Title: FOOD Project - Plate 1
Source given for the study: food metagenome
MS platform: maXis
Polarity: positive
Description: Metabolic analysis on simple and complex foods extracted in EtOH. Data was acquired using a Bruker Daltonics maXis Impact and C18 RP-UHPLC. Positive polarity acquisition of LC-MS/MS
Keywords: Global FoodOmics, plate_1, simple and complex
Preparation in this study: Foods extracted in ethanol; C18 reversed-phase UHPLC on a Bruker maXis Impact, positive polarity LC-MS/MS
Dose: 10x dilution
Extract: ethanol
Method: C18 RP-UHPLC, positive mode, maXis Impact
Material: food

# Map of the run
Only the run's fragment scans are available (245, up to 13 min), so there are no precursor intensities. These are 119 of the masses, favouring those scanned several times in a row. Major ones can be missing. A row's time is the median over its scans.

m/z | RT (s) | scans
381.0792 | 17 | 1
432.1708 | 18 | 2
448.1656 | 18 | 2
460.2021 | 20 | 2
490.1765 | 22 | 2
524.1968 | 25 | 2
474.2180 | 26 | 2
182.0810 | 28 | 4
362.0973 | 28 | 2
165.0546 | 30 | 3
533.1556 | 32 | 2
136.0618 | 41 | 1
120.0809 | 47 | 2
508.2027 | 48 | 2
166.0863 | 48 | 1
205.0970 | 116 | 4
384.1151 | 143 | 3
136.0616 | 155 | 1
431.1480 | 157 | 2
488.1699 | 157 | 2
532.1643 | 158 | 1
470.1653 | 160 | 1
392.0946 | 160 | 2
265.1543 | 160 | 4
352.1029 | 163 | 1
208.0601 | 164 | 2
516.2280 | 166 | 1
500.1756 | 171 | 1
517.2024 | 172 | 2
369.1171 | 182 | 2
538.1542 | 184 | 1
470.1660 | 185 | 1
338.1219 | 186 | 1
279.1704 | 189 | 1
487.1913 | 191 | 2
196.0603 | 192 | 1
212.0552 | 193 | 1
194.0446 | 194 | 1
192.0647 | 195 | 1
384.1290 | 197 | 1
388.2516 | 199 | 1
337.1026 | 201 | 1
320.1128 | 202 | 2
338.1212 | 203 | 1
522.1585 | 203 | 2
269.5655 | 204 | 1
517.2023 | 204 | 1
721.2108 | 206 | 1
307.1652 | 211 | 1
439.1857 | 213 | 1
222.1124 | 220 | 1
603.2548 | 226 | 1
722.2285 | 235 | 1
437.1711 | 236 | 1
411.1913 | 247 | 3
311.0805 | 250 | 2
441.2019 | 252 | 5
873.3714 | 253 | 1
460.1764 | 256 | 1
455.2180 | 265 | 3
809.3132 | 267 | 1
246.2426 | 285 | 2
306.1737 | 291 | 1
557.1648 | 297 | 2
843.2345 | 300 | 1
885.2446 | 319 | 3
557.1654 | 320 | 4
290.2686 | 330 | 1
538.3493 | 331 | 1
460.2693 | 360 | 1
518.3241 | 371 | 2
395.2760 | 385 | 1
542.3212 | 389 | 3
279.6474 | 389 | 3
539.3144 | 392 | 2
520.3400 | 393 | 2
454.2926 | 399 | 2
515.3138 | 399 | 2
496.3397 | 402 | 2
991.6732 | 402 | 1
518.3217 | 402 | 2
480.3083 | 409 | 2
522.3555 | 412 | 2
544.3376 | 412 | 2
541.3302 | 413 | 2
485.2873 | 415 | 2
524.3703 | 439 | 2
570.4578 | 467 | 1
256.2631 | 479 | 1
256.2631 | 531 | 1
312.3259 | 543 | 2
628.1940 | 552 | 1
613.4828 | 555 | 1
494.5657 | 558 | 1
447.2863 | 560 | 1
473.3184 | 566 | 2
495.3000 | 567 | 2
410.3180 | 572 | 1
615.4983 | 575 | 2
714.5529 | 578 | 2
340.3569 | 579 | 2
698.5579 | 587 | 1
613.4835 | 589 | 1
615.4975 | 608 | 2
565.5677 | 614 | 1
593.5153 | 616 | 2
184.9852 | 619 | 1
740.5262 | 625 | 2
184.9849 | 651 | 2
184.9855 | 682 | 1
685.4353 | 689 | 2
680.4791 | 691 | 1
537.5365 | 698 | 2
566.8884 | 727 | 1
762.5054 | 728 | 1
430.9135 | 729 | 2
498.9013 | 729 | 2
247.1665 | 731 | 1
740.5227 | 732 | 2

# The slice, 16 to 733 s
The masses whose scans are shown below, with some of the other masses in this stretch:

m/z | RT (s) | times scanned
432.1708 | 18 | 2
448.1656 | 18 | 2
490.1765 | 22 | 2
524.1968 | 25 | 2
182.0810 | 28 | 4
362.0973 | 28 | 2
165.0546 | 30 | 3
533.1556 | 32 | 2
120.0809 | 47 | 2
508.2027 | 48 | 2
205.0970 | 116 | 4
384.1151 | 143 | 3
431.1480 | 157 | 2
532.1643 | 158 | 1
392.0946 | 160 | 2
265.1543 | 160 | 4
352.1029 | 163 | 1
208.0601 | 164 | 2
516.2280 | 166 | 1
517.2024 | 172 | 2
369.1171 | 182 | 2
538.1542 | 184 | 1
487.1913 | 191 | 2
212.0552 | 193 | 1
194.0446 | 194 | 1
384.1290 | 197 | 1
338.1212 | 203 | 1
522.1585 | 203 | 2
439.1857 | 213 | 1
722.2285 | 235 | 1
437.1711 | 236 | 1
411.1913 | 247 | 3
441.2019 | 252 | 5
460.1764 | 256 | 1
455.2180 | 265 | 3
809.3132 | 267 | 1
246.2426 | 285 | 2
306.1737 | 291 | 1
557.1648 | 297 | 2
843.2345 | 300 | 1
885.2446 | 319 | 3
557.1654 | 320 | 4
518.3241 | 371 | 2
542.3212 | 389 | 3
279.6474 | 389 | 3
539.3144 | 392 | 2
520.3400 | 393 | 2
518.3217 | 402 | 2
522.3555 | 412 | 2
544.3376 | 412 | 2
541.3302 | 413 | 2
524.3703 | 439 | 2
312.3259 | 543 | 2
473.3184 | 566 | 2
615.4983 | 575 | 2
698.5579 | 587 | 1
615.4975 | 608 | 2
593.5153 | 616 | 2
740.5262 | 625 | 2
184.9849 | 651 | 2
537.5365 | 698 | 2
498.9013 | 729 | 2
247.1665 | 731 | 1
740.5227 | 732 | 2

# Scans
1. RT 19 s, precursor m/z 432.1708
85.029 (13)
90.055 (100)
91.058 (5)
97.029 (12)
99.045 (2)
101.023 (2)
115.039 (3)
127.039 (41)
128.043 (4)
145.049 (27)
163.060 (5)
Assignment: Tentative composition C15H30NO13+. Confidence 0.58.
Peaks:
- 163.060: C6H11O5+
- 145.049: C6H9O4+
- 127.039: C6H7O3+
- 97.029: C5H5O2+
- 85.029: C4H5O2+

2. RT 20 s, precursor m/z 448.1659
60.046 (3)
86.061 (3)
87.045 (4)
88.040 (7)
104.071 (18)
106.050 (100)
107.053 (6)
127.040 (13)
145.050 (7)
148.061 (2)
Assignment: Low-mass fragments fit 106.050 C3H8NO3+, 104.071 C4H10NO2+.

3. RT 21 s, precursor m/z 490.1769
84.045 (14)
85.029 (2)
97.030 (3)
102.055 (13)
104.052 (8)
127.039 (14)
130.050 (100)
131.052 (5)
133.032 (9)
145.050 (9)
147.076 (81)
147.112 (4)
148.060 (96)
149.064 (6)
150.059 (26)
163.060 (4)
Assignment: Likely magnesium adduct ion: MgC17H30N4O11+. Confidence 0.56.

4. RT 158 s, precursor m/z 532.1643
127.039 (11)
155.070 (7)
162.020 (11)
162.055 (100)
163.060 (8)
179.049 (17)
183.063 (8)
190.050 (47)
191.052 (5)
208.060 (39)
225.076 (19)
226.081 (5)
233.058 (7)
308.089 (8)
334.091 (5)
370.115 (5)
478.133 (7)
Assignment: Ion C22H30NO14+, likely [M+H]+ of C22H29NO14; structure open. Confidence 0.76.
Peaks:
- 478.133: C22H24NO11+ (loss of 3 H2O)
- 334.091: C16H16NO7+ (loss of C6H14O7)
- 225.076: C11H13O5+
- 208.060: C10H10NO4+
- 190.050: C10H8NO3+
- 179.049: C13H7O+
- 162.055: C9H8NO2+
- 155.070: C8H11O3+
- 127.039: C6H7O3+

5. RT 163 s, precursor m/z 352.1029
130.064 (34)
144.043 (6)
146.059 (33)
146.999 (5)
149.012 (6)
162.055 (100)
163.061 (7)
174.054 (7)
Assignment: Tentative composition C16H18NO8+. Confidence 0.66.
Peaks:
- 174.054: C10H8NO2+ (loss of C6H10O6)
- 162.055: C9H8NO2+ (loss of C7H10O6)

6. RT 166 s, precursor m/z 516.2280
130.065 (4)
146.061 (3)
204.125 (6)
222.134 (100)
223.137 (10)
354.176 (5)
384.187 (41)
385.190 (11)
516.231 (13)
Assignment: [M+H]+ of C21H33N5O10; a weak lead is CC(CCNc1ncnc2c1ncn2C1OC(CO)C(O)C1O)COC1OC(CO)C(O)C(O)C1O or something close to it. Confidence 0.61.
Peaks:
- 516.231: precursor
- 354.176: C14H28NO9+ (loss of C7H6N4O)
- 204.125: C10H14N5+

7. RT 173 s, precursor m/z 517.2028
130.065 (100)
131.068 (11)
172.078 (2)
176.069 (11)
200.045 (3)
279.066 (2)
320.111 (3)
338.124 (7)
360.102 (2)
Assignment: [M+NH4]+ of C22H29NO12; a weak lead is O=C(Cc1c[nH]c2ccccc12)OC1C(O)C(O)C(O)C(OC2OC(CO)C(O)C(O)C2O)C1O or something close to it. Confidence 0.51. Class: Indoles and derivatives.
Possible structures for C22H29NO12 [M+NH4]+ (probability):
- O=C(Cc1c[nH]c2ccccc12)OC1C(O)C(O)C(O)C(OC2OC(CO)C(O)C(O)C2O)C1O 0.26
- O=C(Cc1c[nH]c2ccccc12)OC1C(O)C(O)C(OC2OC(CO)C(O)C(O)C2O)C(O)C1O 0.09
- O=C(Cc1c[nH]c2ccccc12)OC1C(O)C(O)C(O)C(O)C1OC1OC(CO)C(O)C(O)C1O 0.03
- other 0.62
Peaks:
- 338.124: C16H20NO7+ (loss of C6H13NO5)
- 130.065: C9H8N+

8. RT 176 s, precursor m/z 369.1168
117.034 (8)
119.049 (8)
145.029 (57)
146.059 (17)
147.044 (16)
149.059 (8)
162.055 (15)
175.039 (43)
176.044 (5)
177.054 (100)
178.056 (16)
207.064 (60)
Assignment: Likely 4-Feruloylquinic acid, COc1cc(C=CC(=O)OC2C(O)CC(O)(C(=O)O)CC2O)ccc1O or a close isomer (C17H20O9, [M+H]+). Confidence 0.76.
Possible structures for C17H20O9 [M+H]+ (probability):
- 4-Feruloylquinic acid, COc1cc(C=CC(=O)OC2C(O)CC(O)(C(=O)O)CC2O)ccc1O 0.17
- 3-O-Feruloylquinic acid, COc1cc(C=CC(=O)OC2CC(O)(C(=O)O)CC(O)C2O)ccc1O 0.13
- Methyl chlorogenate, COC(=O)C1(O)CC(O)C(O)C(OC(=O)C=Cc2ccc(O)c(O)c2)C1 0.09
- COc1cc(C=CC(=O)OC2CC(O)(OC=O)CC(O)C2O)ccc1O 0.04
- other 0.57
Peaks:
- 207.064: C11H11O4+ (loss of C6H10O5)
- 177.054: C10H9O3+ (loss of C7H12O6)
- 175.039: C10H7O3+ (loss of C7H14O6)
- 149.059: C9H9O2+
- 147.044: C9H7O2+
- 145.029: C9H5O2+
- 119.049: C8H7O+
- 117.034: C8H5O+

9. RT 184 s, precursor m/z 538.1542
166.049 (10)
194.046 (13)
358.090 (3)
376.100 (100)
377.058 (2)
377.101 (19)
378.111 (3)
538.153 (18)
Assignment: Tentative composition C22H29NNaO13+. Another ion of the same compound would help confirm this. Confidence 0.56.
Peaks:
- 538.153: precursor
- 376.100: C16H19NNaO8+ (loss of C6H10O5)
- 194.046: C9H8NO4+

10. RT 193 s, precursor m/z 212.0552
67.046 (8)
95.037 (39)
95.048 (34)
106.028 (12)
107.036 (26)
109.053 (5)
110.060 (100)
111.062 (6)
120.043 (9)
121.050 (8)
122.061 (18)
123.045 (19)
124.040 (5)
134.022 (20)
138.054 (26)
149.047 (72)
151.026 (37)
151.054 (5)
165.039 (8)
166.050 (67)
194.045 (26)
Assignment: Likely DIMBOA, COc1ccc2c(c1)OC(O)C(=O)N2O (C9H9NO5, [M+H]+). Confidence 0.76. Class: Benzoxazines.
Possible structures for C9H9NO5 [M+H]+ (probability):
- DIMBOA, COc1ccc2c(c1)OC(O)C(=O)N2O 0.76
- other 0.24
Peaks:
- 194.045: C9H8NO4+ (loss of H2O)
- 166.050: C8H8NO3+ (loss of CH2O2)
- 151.026: C7H5NO3+•
- 149.047: C8H7NO2+•
- 138.054: C7H8NO2+ (loss of C2H2O3)
- 124.040: C6H6NO2+ (loss of C3H4O3)
- 123.045: C7H7O2+ (loss of C2H3NO3)
- 122.061: C7H8NO+ (loss of C2H2O4)
- 110.060: C6H8NO+ (loss of C3H2O4)
- 107.036: C6H5NO+•
- 95.048: C6H7O+ (loss of C3H3NO4)
- 95.037: C5H5NO+•

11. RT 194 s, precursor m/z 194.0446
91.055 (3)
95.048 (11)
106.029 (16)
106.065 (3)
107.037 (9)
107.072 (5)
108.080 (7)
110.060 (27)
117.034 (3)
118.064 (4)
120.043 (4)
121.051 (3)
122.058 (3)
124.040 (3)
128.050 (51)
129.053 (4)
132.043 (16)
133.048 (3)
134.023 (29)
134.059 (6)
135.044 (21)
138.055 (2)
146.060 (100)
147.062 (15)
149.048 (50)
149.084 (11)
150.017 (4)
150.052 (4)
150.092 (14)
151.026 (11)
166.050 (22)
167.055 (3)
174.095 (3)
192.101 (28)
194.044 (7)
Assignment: Comes out with scan 10, and the two masses fit one molecule, C9H9NO5, as [M+H]+ there and [M+H-H2O]+ here. So this ion is probably C9H8NO4+.

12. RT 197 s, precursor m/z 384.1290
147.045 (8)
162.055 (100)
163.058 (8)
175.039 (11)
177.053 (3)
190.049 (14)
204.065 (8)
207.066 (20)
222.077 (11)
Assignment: Ion C17H22NO9+, likely [M+H]+ of C17H21NO9; structure open. Confidence 0.76.
Peaks:
- 222.077: C11H12NO4+ (loss of C6H10O5)
- 207.066: C11H11O4+ (loss of C6H11NO5)
- 204.065: C11H10NO3+ (loss of C6H12O6)
- 190.049: C10H8NO3+ (loss of C7H14O6)
- 175.039: C10H7O3+
- 162.055: C9H8NO2+
- 147.045: C9H7O2+

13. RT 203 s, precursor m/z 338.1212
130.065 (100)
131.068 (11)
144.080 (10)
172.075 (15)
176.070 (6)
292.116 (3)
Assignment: Candidate ion formulas, none certain: C14H21NNaO7+, score 0.56. Top candidate: [M+Na]+ of C14H21NO7. Under C14H21NNaO7+: peaks explained: 172.075 C11H10NO+, 144.080 C10H10N+, 130.065 C9H8N+.

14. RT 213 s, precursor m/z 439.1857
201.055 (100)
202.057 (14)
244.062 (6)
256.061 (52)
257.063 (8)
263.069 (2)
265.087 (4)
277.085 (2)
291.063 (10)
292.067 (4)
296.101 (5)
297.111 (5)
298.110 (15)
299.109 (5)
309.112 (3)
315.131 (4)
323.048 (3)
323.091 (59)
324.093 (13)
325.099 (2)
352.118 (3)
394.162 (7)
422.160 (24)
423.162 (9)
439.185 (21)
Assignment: Ion C24H27N2O6+, likely [M+H]+ of C24H26N2O6; structure open. Confidence 0.73.
Peaks:
- 439.185: precursor
- 422.160: C24H24NO6+ (loss of NH3)
- 323.091: C19H15O5+ (loss of C5H12N2O)
- 256.061: C14H10NO4+ (loss of C10H17NO2)
- 201.055: C12H9O3+

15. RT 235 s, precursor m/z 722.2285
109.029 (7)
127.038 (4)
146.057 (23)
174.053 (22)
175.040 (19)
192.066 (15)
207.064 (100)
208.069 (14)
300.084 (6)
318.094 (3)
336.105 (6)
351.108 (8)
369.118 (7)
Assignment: Tentative composition C33H40NO17+.

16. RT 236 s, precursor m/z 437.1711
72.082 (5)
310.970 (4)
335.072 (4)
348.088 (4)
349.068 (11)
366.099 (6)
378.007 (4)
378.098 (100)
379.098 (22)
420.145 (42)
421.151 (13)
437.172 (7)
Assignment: Neutral losses: NH3 to 420.145, C3H9N to 378.098. Candidate ion formulas, none certain: C24H25N2O6+, score 0.68. Under C24H25N2O6+: fragments: 420.145 C24H22NO6+, 378.098 C21H16NO6+.

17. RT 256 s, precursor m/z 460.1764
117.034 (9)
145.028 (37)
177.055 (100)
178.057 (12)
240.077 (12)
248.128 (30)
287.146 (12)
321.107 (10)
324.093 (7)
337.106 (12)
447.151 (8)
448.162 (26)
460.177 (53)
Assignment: Not annotated.

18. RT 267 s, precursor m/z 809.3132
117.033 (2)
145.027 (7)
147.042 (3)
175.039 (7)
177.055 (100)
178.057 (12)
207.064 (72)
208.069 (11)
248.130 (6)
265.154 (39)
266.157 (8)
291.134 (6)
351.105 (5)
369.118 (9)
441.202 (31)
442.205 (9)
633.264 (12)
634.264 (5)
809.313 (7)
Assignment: Tentative composition C41H49N2O15+. Confidence 0.85.
Peaks:
- 809.313: precursor
- 634.264: C35H40NO10+ (loss of C6H9NO5)
- 633.264: C31H41N2O12+ (loss of C10H8O3)
- 441.202: C24H29N2O6+
- 369.118: C17H21O9+
- 291.134: C15H19N2O4+
- 177.055: C10H9O3+
- 175.039: C10H7O3+

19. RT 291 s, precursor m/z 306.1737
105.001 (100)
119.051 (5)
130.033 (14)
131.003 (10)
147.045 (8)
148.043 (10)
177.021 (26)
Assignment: Tentative composition C14H28NO4S+. Confidence 0.69. Class: Carboxylic acids and derivatives.
Possible structures for C14H27NO4S [M+H]+ (probability):
- CCCCCCCCOC(=O)CCSCC(N)C(=O)O (in silico) 0.10
- CCCCCC(CC)NC(CSCCC(=O)O)C(=O)O (in silico) 0.04
- other 0.86
Peaks:
- 177.021: C6H9O4S+ (loss of C8H19N)
- 148.043: C5H10NO2S+ (loss of C9H18O2)
- 105.001: C3H5O2S+

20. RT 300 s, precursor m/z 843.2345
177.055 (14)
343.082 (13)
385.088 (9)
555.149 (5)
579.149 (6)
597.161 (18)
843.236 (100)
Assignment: [M+Na]+ of C38H44O20; a weak lead is COc1cc(C=CC(=O)OCC2OC(COC(C)=O)(OC3OC(COC(C)=O)C(O)C(O)C3OC(C)=O)C(OC(=O)C=Cc3ccc(O)c(OC)c3)C2O)ccc1O or something close to it. Confidence 0.52. Class: Carboxylic acids and derivatives.
Peaks:
- 843.236: precursor
- 597.161: C30H29O13+
- 343.082: C18H15O7+
- 177.055: C10H9O3+

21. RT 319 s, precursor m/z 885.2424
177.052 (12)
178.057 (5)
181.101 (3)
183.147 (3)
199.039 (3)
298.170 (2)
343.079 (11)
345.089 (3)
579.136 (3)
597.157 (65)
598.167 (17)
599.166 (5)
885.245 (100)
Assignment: [M+Na]+ of C40H46O21; a weak lead is COc1cc(C=CC(=O)OCC2OC(COC(C)=O)(OC3OC(COC(C)=O)C(OC(C)=O)C(O)C3OC(C)=O)C(OC(=O)C=Cc3ccc(O)c(OC)c3)C2O)ccc1O or something close to it. Confidence 0.65. Class: Carboxylic acids and derivatives.
Peaks:
- 885.245: precursor
- 597.157: C28H30NaO13+
- 579.136: C26H27O15+
- 345.089: C23H14NaO2+
- 343.079: C16H16NaO7+
- 199.039: C12H7O3+
- 181.101: C14H13+
- 177.052: C8H10NaO3+

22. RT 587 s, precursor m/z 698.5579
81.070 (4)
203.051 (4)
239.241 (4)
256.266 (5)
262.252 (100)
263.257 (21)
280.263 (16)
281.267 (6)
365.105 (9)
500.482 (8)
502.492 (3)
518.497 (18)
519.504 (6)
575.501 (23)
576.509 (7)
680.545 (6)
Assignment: A weak lead: HexCer 34:2;O2, C40H75NO8, [M+H]+. Confidence 0.59.
Peaks:
- 680.545: C40H74NO7+ (loss of H2O)
- 500.482: C34H62NO+ (loss of C6H14O7)
- 280.263: C18H34NO+
- 262.252: C18H32N+

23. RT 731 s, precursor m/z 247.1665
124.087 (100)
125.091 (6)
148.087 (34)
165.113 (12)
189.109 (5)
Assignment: Tentative composition C12H19N6+. Confidence 0.74.
Peaks:
- 165.113: C8H13N4+ (loss of C4H6N2)
- 148.087: C8H10N3+ (loss of C4H9N3)
- 124.087: C6H10N3+ (loss of C6H9N3)

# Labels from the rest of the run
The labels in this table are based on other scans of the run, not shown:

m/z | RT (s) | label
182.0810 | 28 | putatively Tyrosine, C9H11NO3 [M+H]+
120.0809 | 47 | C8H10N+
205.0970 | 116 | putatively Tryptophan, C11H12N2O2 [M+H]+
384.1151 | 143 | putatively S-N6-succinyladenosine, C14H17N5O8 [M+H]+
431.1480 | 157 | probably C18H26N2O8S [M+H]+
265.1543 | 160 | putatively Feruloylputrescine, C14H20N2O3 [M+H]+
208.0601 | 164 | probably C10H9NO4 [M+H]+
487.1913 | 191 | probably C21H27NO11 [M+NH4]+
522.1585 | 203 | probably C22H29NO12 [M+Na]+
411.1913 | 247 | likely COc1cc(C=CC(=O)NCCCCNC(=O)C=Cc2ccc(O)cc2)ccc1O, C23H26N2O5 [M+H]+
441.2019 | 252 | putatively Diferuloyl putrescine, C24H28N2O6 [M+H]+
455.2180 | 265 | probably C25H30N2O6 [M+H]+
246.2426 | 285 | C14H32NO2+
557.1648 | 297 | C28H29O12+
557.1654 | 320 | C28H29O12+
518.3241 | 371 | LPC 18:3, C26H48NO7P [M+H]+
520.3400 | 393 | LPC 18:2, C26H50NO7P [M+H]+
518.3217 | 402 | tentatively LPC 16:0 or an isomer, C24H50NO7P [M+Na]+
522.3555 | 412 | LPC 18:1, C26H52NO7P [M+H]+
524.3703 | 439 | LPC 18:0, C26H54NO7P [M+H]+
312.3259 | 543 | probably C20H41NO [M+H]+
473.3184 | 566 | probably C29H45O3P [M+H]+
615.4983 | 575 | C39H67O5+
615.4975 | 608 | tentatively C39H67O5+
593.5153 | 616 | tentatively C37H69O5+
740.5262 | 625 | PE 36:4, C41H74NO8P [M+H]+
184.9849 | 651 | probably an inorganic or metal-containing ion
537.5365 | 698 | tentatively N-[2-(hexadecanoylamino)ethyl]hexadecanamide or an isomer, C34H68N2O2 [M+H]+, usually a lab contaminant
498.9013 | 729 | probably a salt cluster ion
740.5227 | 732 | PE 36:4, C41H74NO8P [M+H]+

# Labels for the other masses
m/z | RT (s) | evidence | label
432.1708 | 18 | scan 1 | tentatively C15H30NO13+
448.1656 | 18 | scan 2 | unknown
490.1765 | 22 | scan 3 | probably a magnesium adduct ion
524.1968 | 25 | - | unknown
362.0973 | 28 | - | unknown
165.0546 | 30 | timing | probably [M+H-NH3]+ of the molecule that gives 182.0810 (putatively Tyrosine)
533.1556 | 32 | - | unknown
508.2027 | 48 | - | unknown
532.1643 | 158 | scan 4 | probably C22H29NO14 [M+H]+
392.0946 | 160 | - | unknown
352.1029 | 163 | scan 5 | tentatively C16H18NO8+
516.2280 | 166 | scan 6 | tentatively CC(CCNc1ncnc2c1ncn2C1OC(CO)C(O)C1O)COC1OC(CO)C(O)C(O)C1O or an isomer, C21H33N5O10 [M+H]+
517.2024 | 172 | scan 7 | tentatively O=C(Cc1c[nH]c2ccccc12)OC1C(O)C(O)C(O)C(OC2OC(CO)C(O)C(O)C2O)C1O or an isomer, C22H29NO12 [M+NH4]+
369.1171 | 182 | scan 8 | likely 4-Feruloylquinic acid or an isomer, C17H20O9 [M+H]+
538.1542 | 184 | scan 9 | tentatively C22H29NNaO13+
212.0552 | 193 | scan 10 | likely DIMBOA, C9H9NO5 [M+H]+
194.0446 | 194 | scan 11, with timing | probably [M+H-H2O]+ of the molecule that gives 212.0552 (likely DIMBOA)
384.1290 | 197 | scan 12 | probably C17H21NO9 [M+H]+
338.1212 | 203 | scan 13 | unknown
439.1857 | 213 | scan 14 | probably C24H26N2O6 [M+H]+
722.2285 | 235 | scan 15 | tentatively C33H40NO17+
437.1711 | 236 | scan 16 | unknown
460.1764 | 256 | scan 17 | unknown
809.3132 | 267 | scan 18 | tentatively C41H49N2O15+
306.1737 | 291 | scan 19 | tentatively C14H28NO4S+
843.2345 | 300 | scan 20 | tentatively COc1cc(C=CC(=O)OCC2OC(COC(C)=O)(OC3OC(COC(C)=O)C(O)C(O)C3OC(C)=O)C(OC(=O)C=Cc3ccc(O)c(OC)c3)C2O)ccc1O or an isomer, C38H44O20 [M+Na]+
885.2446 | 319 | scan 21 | tentatively COc1cc(C=CC(=O)OCC2OC(COC(C)=O)(OC3OC(COC(C)=O)C(OC(C)=O)C(O)C3OC(C)=O)C(OC(=O)C=Cc3ccc(O)c(OC)c3)C2O)ccc1O or an isomer, C40H46O21 [M+Na]+
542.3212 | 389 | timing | probably [M+Na]+ of the molecule that gives 520.3400 (LPC 18:2)
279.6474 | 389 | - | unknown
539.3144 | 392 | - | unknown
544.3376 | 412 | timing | probably [M+Na]+ of the molecule that gives 522.3555 (LPC 18:1)
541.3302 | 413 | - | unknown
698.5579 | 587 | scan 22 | tentatively HexCer 34:2;O2, C40H75NO8 [M+H]+
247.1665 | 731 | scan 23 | tentatively C12H19N6+

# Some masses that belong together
- At 28 s, 2 masses probably come from one molecule, putatively Tyrosine (C9H11NO3): 182.0810 [M+H]+ and 165.0546 [M+H-NH3]+.
- At 193 s, 2 masses probably come from one molecule, likely DIMBOA (C9H9NO5): 212.0552 [M+H]+ and 194.0446 [M+H-H2O]+.
- At 393 s, 2 masses probably come from one molecule, LPC 18:2 (C26H50NO7P): 520.3400 [M+H]+ and 542.3212 [M+Na]+.
- At 412 s, 2 masses probably come from one molecule, LPC 18:1 (C26H52NO7P): 522.3555 [M+H]+ and 544.3376 [M+Na]+.